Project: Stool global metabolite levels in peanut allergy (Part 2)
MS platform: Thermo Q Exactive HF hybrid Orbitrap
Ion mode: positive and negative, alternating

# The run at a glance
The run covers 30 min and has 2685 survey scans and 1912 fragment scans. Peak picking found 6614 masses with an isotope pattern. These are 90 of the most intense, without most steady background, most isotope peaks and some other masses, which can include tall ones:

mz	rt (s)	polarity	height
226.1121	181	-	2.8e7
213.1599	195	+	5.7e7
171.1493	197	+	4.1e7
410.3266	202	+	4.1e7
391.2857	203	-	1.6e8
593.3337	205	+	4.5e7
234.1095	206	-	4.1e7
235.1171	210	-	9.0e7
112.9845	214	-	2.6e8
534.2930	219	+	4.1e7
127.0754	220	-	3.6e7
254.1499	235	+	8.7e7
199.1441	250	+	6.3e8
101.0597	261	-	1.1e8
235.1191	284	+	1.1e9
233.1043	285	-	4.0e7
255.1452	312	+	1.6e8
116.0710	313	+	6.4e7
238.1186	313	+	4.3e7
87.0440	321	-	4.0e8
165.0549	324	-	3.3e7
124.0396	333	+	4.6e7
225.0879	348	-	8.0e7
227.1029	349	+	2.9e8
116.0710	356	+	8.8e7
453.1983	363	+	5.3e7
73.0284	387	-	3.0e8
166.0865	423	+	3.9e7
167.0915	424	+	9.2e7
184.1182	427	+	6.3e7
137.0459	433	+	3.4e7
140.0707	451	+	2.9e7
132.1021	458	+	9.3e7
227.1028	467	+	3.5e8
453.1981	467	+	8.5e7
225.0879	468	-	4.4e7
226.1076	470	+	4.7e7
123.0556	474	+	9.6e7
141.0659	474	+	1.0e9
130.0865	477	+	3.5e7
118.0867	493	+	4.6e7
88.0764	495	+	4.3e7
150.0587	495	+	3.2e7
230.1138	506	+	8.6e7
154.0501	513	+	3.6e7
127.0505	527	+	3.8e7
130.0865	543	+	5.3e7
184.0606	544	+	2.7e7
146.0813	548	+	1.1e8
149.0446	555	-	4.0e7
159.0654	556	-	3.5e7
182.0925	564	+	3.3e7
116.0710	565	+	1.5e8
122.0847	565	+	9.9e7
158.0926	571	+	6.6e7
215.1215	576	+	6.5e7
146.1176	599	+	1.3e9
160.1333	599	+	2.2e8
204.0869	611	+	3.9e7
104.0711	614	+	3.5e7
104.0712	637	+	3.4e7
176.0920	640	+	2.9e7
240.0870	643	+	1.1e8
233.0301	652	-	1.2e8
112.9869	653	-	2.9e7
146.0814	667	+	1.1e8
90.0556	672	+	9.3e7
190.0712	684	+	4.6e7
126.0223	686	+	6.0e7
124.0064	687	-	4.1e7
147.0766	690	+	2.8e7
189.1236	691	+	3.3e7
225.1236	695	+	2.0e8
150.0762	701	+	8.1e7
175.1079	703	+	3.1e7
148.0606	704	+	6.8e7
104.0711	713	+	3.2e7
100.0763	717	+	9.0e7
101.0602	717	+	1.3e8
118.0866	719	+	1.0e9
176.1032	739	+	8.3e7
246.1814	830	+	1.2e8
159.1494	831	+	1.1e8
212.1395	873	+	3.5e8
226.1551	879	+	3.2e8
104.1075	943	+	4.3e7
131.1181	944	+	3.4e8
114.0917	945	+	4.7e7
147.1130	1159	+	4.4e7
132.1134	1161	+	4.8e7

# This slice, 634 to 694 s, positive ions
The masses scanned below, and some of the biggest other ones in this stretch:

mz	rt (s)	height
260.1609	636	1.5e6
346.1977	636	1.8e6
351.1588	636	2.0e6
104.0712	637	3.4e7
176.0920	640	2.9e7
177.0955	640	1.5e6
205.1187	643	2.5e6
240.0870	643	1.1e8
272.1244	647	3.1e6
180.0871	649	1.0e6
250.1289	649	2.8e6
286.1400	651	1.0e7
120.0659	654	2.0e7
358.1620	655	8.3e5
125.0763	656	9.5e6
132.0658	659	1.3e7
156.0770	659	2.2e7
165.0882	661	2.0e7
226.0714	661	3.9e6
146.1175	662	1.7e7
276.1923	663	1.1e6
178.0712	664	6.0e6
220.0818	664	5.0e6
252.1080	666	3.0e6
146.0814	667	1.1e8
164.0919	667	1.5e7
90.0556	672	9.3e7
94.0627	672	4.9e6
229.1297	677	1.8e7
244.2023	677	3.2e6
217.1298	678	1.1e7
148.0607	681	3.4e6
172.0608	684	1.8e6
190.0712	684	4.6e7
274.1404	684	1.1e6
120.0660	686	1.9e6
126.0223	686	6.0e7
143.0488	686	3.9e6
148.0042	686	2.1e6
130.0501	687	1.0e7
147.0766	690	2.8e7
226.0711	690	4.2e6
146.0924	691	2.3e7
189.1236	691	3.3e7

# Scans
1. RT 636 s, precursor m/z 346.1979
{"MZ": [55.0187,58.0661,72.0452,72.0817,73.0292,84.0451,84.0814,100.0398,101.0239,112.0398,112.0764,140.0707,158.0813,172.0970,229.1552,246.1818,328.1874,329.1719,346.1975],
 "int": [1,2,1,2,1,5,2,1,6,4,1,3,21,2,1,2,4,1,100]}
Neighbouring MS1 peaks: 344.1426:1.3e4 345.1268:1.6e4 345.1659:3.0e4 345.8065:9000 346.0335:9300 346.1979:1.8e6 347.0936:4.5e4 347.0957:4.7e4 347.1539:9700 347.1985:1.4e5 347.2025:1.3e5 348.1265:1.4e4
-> C15H28N3O6+; most likely C15H27N3O6 as [M+H]+. No structure assigned. Estimated probability 0.95. Likely class: Carboxylic acids and derivatives.
Peaks: m/z 55.0187 C3H3O+ | m/z 58.0661 C3H8N+ | m/z 72.0452 C3H6NO+ | m/z 72.0817 C4H10N+ | m/z 73.0292 C3H5O2+ | m/z 84.0451 C4H6NO+ | m/z 84.0814 C5H10N+ | m/z 100.0398 C4H6NO2+ | m/z 101.0239 C4H5O3+ | m/z 112.0398 C5H6NO2+ | m/z 112.0764 C6H10NO+ | m/z 140.0707 C7H10NO2+ | m/z 158.0813 C7H12NO3+ | m/z 172.0970 C8H14NO3+ | m/z 229.1552 C11H21N2O3+ | m/z 246.1818 C11H24N3O3+ | m/z 328.1874 C15H26N3O5+ (loss of H2O) | m/z 329.1719 C15H25N2O6+ (loss of NH3) | m/z 346.1975 C15H28N3O6+ (precursor)
Ranked candidates for C15H27N3O6 [M+H]+: 22% O=C(O)CCC(=O)NCCCCNCCCNC(=O)CCC(=O)O (in silico) | 78% not listed

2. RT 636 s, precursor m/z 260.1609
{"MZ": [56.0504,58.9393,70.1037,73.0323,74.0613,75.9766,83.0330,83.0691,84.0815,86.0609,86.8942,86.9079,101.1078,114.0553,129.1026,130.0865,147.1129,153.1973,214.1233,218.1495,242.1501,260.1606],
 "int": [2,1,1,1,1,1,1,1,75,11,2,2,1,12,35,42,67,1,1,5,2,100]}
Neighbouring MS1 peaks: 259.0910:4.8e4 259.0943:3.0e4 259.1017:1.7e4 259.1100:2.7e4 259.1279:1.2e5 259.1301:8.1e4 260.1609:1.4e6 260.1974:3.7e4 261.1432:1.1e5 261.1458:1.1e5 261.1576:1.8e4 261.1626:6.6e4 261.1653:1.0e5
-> C11H22N3O4+; most likely C11H21N3O4 as [M+H]+. No structure assigned. Estimated probability 0.99.
Peaks: m/z 84.0815 C5H10N+ | m/z 86.0609 C4H8NO+ | m/z 114.0553 C5H8NO2+ | m/z 129.1026 C6H13N2O+ | m/z 130.0865 C6H12NO2+ | m/z 147.1129 C6H15N2O2+ | m/z 218.1495 C9H20N3O3+ (loss of C2H2O) | m/z 260.1606 C11H22N3O4+ (precursor)
Ranked candidates for C11H21N3O4 [M+H]+: 16% CC(=O)NC(C)C(=O)NC(CCCCN)C(=O)O (in silico) | 84% not listed

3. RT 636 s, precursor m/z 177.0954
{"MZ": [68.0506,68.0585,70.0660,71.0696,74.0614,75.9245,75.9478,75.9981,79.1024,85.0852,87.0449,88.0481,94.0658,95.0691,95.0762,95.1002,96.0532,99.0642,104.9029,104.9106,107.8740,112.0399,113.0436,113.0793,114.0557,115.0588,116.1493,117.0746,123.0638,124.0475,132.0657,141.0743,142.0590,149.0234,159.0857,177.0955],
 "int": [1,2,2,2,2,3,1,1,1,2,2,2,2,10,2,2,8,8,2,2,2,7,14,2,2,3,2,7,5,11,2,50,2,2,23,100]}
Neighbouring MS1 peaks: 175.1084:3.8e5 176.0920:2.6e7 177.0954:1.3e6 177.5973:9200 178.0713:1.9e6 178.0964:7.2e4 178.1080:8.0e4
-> Ion formula probably C7H14NO4+. What was isolated is the M+1 isotope of that ion.

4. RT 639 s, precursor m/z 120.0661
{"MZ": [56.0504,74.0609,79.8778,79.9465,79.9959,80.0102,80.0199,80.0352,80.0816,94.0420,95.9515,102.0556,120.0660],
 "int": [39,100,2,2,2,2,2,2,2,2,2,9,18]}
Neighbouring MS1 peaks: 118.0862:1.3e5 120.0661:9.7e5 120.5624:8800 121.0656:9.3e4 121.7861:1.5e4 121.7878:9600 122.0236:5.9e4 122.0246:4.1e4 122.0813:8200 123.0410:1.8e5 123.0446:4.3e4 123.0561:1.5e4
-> C4H10NO3+; most likely C4H9NO3 as [M+H]+. No structure assigned. Estimated probability 0.99. Likely class: Carboxylic acids and derivatives.
Peaks: m/z 56.0504 C3H6N+ (loss of CH2O2 + H2O) | m/z 74.0609 C3H8NO+ (loss of CH2O2) | m/z 102.0556 C4H8NO2+ (loss of H2O) | m/z 120.0660 C4H10NO3+ (precursor)

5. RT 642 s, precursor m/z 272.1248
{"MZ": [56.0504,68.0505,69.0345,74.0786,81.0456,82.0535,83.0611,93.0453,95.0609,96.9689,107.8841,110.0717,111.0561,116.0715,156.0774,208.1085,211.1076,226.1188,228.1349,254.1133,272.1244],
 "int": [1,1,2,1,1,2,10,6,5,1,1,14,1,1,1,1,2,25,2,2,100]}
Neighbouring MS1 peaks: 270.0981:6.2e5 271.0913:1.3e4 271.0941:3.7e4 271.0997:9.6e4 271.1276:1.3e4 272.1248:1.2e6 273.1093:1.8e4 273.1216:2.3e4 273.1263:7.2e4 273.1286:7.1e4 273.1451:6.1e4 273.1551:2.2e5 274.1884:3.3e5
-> The ion is C11H18N3O5+. Estimated probability 0.99.
Peaks: m/z 56.0504 C3H6N+ | m/z 69.0345 C4H5O+ | m/z 83.0611 C4H7N2+ | m/z 93.0453 C5H5N2+ | m/z 95.0609 C5H7N2+ | m/z 110.0717 C5H8N3+ | m/z 156.0774 C6H10N3O2+ | m/z 211.1076 C10H15N2O3+ (loss of CH3NO2) | m/z 226.1188 C10H16N3O3+ (loss of CH2O2) | m/z 228.1349 C10H18N3O3+ (loss of CO2) | m/z 254.1133 C11H16N3O4+ (loss of H2O) | m/z 272.1244 C11H18N3O5+ (precursor)

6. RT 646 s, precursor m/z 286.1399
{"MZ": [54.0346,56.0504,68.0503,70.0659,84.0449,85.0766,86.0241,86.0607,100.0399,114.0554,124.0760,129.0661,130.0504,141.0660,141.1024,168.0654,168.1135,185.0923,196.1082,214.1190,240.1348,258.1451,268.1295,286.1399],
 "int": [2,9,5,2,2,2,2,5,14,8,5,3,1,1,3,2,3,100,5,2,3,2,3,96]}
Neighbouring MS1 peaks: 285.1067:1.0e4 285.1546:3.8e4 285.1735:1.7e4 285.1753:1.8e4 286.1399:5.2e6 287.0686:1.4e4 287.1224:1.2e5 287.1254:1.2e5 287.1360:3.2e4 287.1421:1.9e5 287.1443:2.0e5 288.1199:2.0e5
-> The ion is C12H20N3O5+. Estimated probability 0.99.
Peaks: m/z 56.0504 C3H6N+ | m/z 68.0503 C4H6N+ | m/z 86.0607 C4H8NO+ | m/z 100.0399 C4H6NO2+ | m/z 114.0554 C5H8NO2+ | m/z 124.0760 C7H10NO+ | m/z 185.0923 C8H13N2O3+ | m/z 196.1082 C9H14N3O2+ (loss of C3H6O3) | m/z 286.1399 C12H20N3O5+ (precursor)

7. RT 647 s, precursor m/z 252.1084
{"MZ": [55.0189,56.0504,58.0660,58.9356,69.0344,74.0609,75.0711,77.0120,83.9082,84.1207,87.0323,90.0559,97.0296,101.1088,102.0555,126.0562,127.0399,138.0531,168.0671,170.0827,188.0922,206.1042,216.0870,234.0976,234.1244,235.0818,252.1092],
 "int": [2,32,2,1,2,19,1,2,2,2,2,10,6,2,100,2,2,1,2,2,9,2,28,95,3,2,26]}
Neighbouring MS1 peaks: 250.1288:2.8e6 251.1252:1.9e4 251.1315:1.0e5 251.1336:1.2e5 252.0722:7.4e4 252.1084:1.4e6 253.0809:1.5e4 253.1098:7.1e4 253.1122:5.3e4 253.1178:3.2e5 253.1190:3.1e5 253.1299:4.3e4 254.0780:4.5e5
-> C9H18NO7+; most likely C9H17NO7 as [M+H]+. No structure assigned. Estimated probability 0.96.
Peaks: m/z 56.0504 C3H6N+ | m/z 74.0609 C3H8NO+ | m/z 90.0559 C3H8NO2+ | m/z 97.0296 C5H5O2+ | m/z 102.0555 C4H8NO2+ | m/z 188.0922 C8H14NO4+ (loss of CH2O2 + H2O) | m/z 216.0870 C9H14NO5+ (loss of 2 H2O) | m/z 234.0976 C9H16NO6+ (loss of H2O) | m/z 252.1092 C9H18NO7+ (precursor)
Ranked candidates for C9H17NO7 [M+H]+: 21% N-(1-Deoxy-1-fructosyl)alanine, CC(NCC1(O)OC(CO)C(O)C1O)C(=O)O | 16% N-(1-deoxy-fructopyranos-1-yl)-alanine betaine, CC(NCC1(O)OCC(O)C(O)C1O)C(=O)O | 14% CC(NC(C=O)C(O)C(O)C(O)CO)C(=O)O | 4% CC(NCC(=O)C(O)C(O)C(O)CO)C(=O)O | 45% not listed

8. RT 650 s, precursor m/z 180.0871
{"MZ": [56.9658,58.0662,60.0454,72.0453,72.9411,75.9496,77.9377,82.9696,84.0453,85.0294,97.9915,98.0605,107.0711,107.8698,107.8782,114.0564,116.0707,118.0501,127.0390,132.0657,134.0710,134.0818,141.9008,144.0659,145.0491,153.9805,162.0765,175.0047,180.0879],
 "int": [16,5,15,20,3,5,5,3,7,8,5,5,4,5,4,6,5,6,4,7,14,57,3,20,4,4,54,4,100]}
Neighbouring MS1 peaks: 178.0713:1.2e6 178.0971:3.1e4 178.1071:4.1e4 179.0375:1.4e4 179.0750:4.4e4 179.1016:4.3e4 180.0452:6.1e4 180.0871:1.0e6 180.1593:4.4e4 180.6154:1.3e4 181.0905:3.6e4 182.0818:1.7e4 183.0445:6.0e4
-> C6H14NO5+; most likely C6H13NO5 as [M+H]+. No structure assigned. Estimated probability 0.74.
Peaks: m/z 58.0662 C3H8N+ | m/z 60.0454 C2H6NO+ | m/z 72.0453 C3H6NO+ | m/z 84.0453 C4H6NO+ | m/z 85.0294 C4H5O2+ | m/z 98.0605 C5H8NO+ | m/z 107.0711 C4H11O3+ (loss of C2H3NO2) | m/z 116.0707 C5H10NO2+ (loss of CH2O2 + H2O) | m/z 118.0501 C4H8NO3+ (loss of C2H6O2) | m/z 127.0390 C6H7O3+ (loss of 2 H2O + NH3) | m/z 132.0657 C5H10NO3+ (loss of CH4O2) | m/z 134.0818 C5H12NO3+ (loss of CH2O2) | m/z 144.0659 C6H10NO3+ (loss of 2 H2O) | m/z 145.0491 C6H9O4+ (loss of H2O + NH3) | m/z 162.0765 C6H12NO4+ (loss of H2O) | m/z 180.0879 C6H14NO5+ (precursor)
Ranked candidates for C6H13NO5 [M+H]+: 28% Glucosamine, NC1C(O)OC(CO)C(O)C1O | 18% 2-amino-3,4,5,6-tetrahydroxyhexanal, NC(C=O)C(O)C(O)C(O)CO | 7% Kanosamine, NC(C(O)C=O)C(O)C(O)CO | 47% not listed

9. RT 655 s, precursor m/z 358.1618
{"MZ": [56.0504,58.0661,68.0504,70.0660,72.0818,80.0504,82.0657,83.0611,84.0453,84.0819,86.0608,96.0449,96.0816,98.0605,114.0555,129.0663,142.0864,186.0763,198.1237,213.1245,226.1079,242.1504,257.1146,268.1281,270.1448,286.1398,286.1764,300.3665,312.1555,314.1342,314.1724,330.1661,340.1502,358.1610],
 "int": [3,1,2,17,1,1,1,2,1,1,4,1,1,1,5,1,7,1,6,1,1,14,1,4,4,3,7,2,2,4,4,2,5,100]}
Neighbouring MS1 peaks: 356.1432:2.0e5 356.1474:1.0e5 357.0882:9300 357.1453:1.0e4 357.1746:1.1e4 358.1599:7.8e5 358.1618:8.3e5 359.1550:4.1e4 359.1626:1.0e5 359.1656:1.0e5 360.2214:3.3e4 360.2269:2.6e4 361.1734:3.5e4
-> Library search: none. Formula candidates: C15H24N3O7+, score 0.80. If right, neutral C15H23N3O7, [M+H]+. If C15H24N3O7+: peaks explained: 340.1502 C15H22N3O6+, 330.1661 C14H24N3O6+, 314.1724 C14H24N3O5+, 314.1342 C13H20N3O6+, 312.1555 C14H22N3O5+, 286.1764 C13H24N3O4+, 286.1398 C12H20N3O5+, 270.1448 C12H20N3O4+, 257.1146 C11H17N2O5+, 242.1504 C11H20N3O3+, 213.1245 C10H17N2O3+, 198.1237 C9H16N3O2+, 186.0763 C8H12NO4+, 142.0864 C7H12NO2+, 129.0663 C5H9N2O2+, 114.0555 C5H8NO2+, 96.0816 C6H10N+, 86.0608 C4H8NO+, 84.0819 C5H10N+, 83.0611 C4H7N2+, 72.0818 C4H10N+, 70.0660 C4H8N+, 68.0504 C4H6N+, 56.0504 C3H6N+. Mass differences fit CO2 to 314.1724.

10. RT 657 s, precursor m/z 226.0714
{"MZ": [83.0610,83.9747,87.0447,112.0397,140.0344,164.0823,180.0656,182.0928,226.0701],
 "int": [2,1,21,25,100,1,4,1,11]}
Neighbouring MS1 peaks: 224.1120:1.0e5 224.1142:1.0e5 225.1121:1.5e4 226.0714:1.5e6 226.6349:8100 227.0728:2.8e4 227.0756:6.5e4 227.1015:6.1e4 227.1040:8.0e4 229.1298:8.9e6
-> C10H12NO5+; most likely C10H11NO5 as [M+H]+. No structure assigned. Estimated probability 0.98. Likely class: Pyridines and derivatives.
Peaks: m/z 87.0447 C4H7O2+ | m/z 112.0397 C5H6NO2+ | m/z 140.0344 C6H6NO3+ (loss of C4H6O2) | m/z 226.0701 C10H12NO5+ (precursor)
Ranked candidates for C10H11NO5 [M+H]+: 14% O=C(O)CCCOC(=O)c1cccnc1O (in silico) | 86% not listed

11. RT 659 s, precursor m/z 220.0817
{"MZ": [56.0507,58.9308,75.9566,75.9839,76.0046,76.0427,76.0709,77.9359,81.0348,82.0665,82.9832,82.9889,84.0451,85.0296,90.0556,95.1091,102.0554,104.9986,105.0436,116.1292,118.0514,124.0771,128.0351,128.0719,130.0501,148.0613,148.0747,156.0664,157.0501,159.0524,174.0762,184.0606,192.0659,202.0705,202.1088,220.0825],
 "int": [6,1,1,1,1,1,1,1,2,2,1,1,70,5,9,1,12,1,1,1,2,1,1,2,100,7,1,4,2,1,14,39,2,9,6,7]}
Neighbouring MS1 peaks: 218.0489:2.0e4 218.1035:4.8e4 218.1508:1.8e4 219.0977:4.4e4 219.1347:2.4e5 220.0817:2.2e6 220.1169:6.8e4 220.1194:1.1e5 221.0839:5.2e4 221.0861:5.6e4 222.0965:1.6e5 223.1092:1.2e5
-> C8H14NO6+; most likely C8H13NO6 as [M+H]+. No structure assigned. Estimated probability 0.98. Likely class: Carboxylic acids and derivatives.
Peaks: m/z 84.0451 C4H6NO+ | m/z 90.0556 C3H8NO2+ | m/z 102.0554 C4H8NO2+ | m/z 130.0501 C5H8NO3+ (loss of C3H6O3) | m/z 148.0613 C5H10NO4+ (loss of C3H4O2) | m/z 156.0664 C7H10NO3+ (loss of CH2O2 + H2O) | m/z 174.0762 C7H12NO4+ (loss of CH2O2) | m/z 184.0606 C8H10NO4+ (loss of 2 H2O) | m/z 202.0705 C8H12NO5+ (loss of H2O) | m/z 220.0825 C8H14NO6+ (precursor)
Ranked candidates for C8H13NO6 [M+H]+: 49% N-lactoylglutamic acid, CC(O)C(=O)NC(CCC(=O)O)C(=O)O | 51% not listed

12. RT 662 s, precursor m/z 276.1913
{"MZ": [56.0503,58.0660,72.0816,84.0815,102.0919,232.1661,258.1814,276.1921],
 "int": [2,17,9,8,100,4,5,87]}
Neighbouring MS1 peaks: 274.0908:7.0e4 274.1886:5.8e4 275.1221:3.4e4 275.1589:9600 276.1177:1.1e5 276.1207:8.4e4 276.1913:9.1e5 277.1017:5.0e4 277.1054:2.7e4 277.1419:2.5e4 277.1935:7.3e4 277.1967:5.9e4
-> C12H26N3O4+; most likely C12H25N3O4 as [M+H]+. No structure assigned. Estimated probability 0.71.
Peaks: m/z 58.0660 C3H8N+ | m/z 72.0816 C4H10N+ | m/z 84.0815 C5H10N+ | m/z 102.0919 C5H12NO+ | m/z 232.1661 C10H22N3O3+ (loss of C2H4O) | m/z 258.1814 C12H24N3O3+ (loss of H2O) | m/z 276.1921 C12H26N3O4+ (precursor)

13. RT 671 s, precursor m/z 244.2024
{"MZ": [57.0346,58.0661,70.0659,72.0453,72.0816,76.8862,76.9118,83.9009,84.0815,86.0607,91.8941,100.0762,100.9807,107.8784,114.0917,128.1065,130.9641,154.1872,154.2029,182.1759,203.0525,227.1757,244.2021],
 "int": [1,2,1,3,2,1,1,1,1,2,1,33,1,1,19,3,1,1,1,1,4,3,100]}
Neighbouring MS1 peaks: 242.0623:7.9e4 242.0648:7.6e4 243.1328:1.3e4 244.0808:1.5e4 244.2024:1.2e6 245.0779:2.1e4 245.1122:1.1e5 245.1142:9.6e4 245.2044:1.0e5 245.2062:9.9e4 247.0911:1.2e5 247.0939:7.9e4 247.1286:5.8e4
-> The ion is C12H26N3O2+. Estimated probability 1.00. Likely class: Carboxylic acids and derivatives.
Peaks: m/z 58.0661 C3H8N+ | m/z 72.0453 C3H6NO+ | m/z 72.0816 C4H10N+ | m/z 86.0607 C4H8NO+ | m/z 100.0762 C5H10NO+ | m/z 114.0917 C6H12NO+ | m/z 128.1065 C7H14NO+ | m/z 227.1757 C12H23N2O2+ (loss of NH3) | m/z 244.2021 C12H26N3O2+ (precursor)

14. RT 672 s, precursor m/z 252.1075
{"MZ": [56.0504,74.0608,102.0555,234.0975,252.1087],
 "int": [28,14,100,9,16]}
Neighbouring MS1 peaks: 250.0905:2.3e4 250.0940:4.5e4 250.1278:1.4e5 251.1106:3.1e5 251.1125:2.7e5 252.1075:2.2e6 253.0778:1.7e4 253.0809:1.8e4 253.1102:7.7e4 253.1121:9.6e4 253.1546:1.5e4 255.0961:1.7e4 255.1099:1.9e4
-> C9H18NO7+; most likely C9H17NO7 as [M+H]+. No structure assigned. Estimated probability 0.71.
Peaks: m/z 56.0504 C3H6N+ | m/z 74.0608 C3H8NO+ | m/z 102.0555 C4H8NO2+ | m/z 234.0975 C9H16NO6+ (loss of H2O) | m/z 252.1087 C9H18NO7+ (precursor)
Ranked candidates for C9H17NO7 [M+H]+: 23% N-(1-Deoxy-1-fructosyl)alanine, CC(NCC1(O)OC(CO)C(O)C1O)C(=O)O | 12% CC(O)C(N)C(=O)OC1OCC(O)C(O)C1O | 10% N-(1-deoxy-fructopyranos-1-yl)-alanine betaine, CC(NCC1(O)OCC(O)C(O)C1O)C(=O)O | 10% O=C(O)CCNCC1OC(O)(CO)C(O)C1O | 45% not listed

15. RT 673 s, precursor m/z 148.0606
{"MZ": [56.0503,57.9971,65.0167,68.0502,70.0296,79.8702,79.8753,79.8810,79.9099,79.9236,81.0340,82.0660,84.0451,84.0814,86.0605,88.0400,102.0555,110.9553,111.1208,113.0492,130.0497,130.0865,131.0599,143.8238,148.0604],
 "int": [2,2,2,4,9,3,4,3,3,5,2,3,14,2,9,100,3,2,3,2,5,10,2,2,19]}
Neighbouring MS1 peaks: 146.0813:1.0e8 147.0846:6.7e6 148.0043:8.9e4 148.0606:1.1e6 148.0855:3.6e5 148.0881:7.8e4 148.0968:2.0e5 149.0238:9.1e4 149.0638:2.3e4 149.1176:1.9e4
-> C5H10NO4+; most likely C5H9NO4 as [M+H]+. No structure assigned. Estimated probability 0.93.
Peaks: m/z 70.0296 C3H4NO+ (loss of C2H6O3) | m/z 84.0451 C4H6NO+ (loss of CH2O2 + H2O) | m/z 86.0605 C4H8NO+ (loss of CH2O3) | m/z 88.0400 C3H6NO2+ (loss of C2H4O2) | m/z 130.0497 C5H8NO3+ (loss of H2O) | m/z 148.0604 C5H10NO4+ (precursor)
Ranked candidates for C5H9NO4 [M+H]+: 10% 3-Aminopentanedioic acid, NC(CC(=O)O)CC(=O)O | 6% N-methyl-d-aspartic acid, CNC(CC(=O)O)C(=O)O | 84% not listed

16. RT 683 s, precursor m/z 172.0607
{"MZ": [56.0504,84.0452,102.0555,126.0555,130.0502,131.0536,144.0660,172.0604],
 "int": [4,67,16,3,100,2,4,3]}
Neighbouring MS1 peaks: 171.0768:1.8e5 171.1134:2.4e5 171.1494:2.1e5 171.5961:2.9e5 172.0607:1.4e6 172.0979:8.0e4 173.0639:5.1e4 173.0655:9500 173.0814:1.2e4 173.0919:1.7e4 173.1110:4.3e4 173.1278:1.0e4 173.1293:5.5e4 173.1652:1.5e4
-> The ion is C7H10NO4+. Estimated probability 0.99.
Peaks: m/z 56.0504 C3H6N+ | m/z 84.0452 C4H6NO+ (loss of C3H4O3) | m/z 102.0555 C4H8NO2+ (loss of C3H2O2) | m/z 130.0502 C5H8NO3+ (loss of C2H2O) | m/z 144.0660 C6H10NO3+ (loss of CO) | m/z 172.0604 C7H10NO4+ (precursor)
Ranked candidates: 12% 1-acetyl-5-oxopyrrolidine-2-carboxylic acid, CC(=O)N1C(=O)CCC1C(=O)O as [M+H]+ | 3% N-acetyl-dl-glutamic acid, CC(=O)NC(CCC(=O)O)C(=O)O as [M+H-H2O]+ | 85% not listed

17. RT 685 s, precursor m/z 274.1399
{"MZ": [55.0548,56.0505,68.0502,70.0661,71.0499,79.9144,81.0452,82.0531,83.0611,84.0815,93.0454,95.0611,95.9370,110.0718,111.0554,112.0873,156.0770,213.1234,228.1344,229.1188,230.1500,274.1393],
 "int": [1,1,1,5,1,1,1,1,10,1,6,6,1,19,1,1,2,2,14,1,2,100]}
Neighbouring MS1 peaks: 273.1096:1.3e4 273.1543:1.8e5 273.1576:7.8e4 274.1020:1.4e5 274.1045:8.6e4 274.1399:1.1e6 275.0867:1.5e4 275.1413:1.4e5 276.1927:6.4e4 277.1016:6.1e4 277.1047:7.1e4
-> C11H20N3O5+; most likely C11H19N3O5 as [M+H]+. No structure assigned. Estimated probability 0.78. Likely class: Carboxylic acids and derivatives.
Peaks: m/z 56.0505 C3H6N+ | m/z 68.0502 C4H6N+ | m/z 70.0661 C4H8N+ | m/z 83.0611 C4H7N2+ | m/z 84.0815 C5H10N+ | m/z 93.0454 C5H5N2+ | m/z 95.0611 C5H7N2+ | m/z 110.0718 C5H8N3+ | m/z 156.0770 C6H10N3O2+ | m/z 213.1234 C10H17N2O3+ (loss of CH3NO2) | m/z 228.1344 C10H18N3O3+ (loss of CH2O2) | m/z 230.1500 C10H20N3O3+ (loss of CO2) | m/z 274.1393 C11H20N3O5+ (precursor)
Ranked candidates for C11H19N3O5 [M+H]+: 8% O=C(O)C(Cc1cnc[nH]1)NCCC(O)C(O)CO (in silico) | 5% O=C(O)C(Cc1cnc[nH]1)NCC(O)CC(O)CO (in silico) | 87% not listed

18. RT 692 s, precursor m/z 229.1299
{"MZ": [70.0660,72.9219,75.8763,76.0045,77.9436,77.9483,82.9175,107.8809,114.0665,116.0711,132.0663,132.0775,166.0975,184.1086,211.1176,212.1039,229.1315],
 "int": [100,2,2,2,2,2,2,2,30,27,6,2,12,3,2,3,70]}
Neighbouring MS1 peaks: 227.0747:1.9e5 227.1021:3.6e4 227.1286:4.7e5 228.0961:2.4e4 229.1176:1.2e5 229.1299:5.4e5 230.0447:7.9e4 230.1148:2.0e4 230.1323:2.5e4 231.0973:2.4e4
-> [M+H]+ of C9H16N4O3. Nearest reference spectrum N(delta)-(5-Methyl-4-oxo-2-imidazolin-2-yl)ornithine, CC1N=C(NCCCC(N)C(=O)O)NC1=O; the fit is partial, so an isomer is as likely. Could also be Cc1[nH]c(NCCCC(N)C(=O)O)nc1O.
Peaks: m/z 70.0660 C4H8N+ | m/z 114.0665 C4H8N3O+ | m/z 116.0711 C5H10NO2+ | m/z 166.0975 C8H12N3O+ (loss of CH5NO2) | m/z 184.1086 C8H14N3O2+ (loss of CH3NO) | m/z 212.1039 C9H14N3O3+ (loss of NH3) | m/z 229.1315 C9H17N4O3+ (precursor)

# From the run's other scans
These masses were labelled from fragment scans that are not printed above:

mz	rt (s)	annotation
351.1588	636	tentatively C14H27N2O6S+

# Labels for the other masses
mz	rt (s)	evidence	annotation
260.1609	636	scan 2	probably C11H21N3O4 [M+H]+
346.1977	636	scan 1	probably C15H27N3O6 [M+H]+
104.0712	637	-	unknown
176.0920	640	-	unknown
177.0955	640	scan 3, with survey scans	probably an isotope peak of 176.0920
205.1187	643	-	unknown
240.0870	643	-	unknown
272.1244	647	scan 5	C11H18N3O5+
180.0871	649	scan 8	probably C6H13NO5 [M+H]+
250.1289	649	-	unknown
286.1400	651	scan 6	C12H20N3O5+
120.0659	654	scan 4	probably C4H9NO3 [M+H]+
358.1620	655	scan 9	unknown
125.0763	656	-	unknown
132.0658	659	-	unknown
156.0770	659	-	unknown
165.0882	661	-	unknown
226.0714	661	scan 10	probably C10H11NO5 [M+H]+
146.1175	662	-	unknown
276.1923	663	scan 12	probably C12H25N3O4 [M+H]+
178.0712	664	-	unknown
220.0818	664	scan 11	probably C8H13NO6 [M+H]+
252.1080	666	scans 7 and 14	probably C9H17NO7 [M+H]+
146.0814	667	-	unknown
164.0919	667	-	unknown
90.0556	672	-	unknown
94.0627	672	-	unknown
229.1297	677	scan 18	tentatively N(delta)-(5-Methyl-4-oxo-2-imidazolin-2-yl)ornithine or an isomer, C9H16N4O3 [M+H]+
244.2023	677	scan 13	C12H26N3O2+
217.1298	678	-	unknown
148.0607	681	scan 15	probably C5H9NO4 [M+H]+
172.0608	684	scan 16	C7H10NO4+
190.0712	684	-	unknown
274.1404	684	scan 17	probably C11H19N3O5 [M+H]+
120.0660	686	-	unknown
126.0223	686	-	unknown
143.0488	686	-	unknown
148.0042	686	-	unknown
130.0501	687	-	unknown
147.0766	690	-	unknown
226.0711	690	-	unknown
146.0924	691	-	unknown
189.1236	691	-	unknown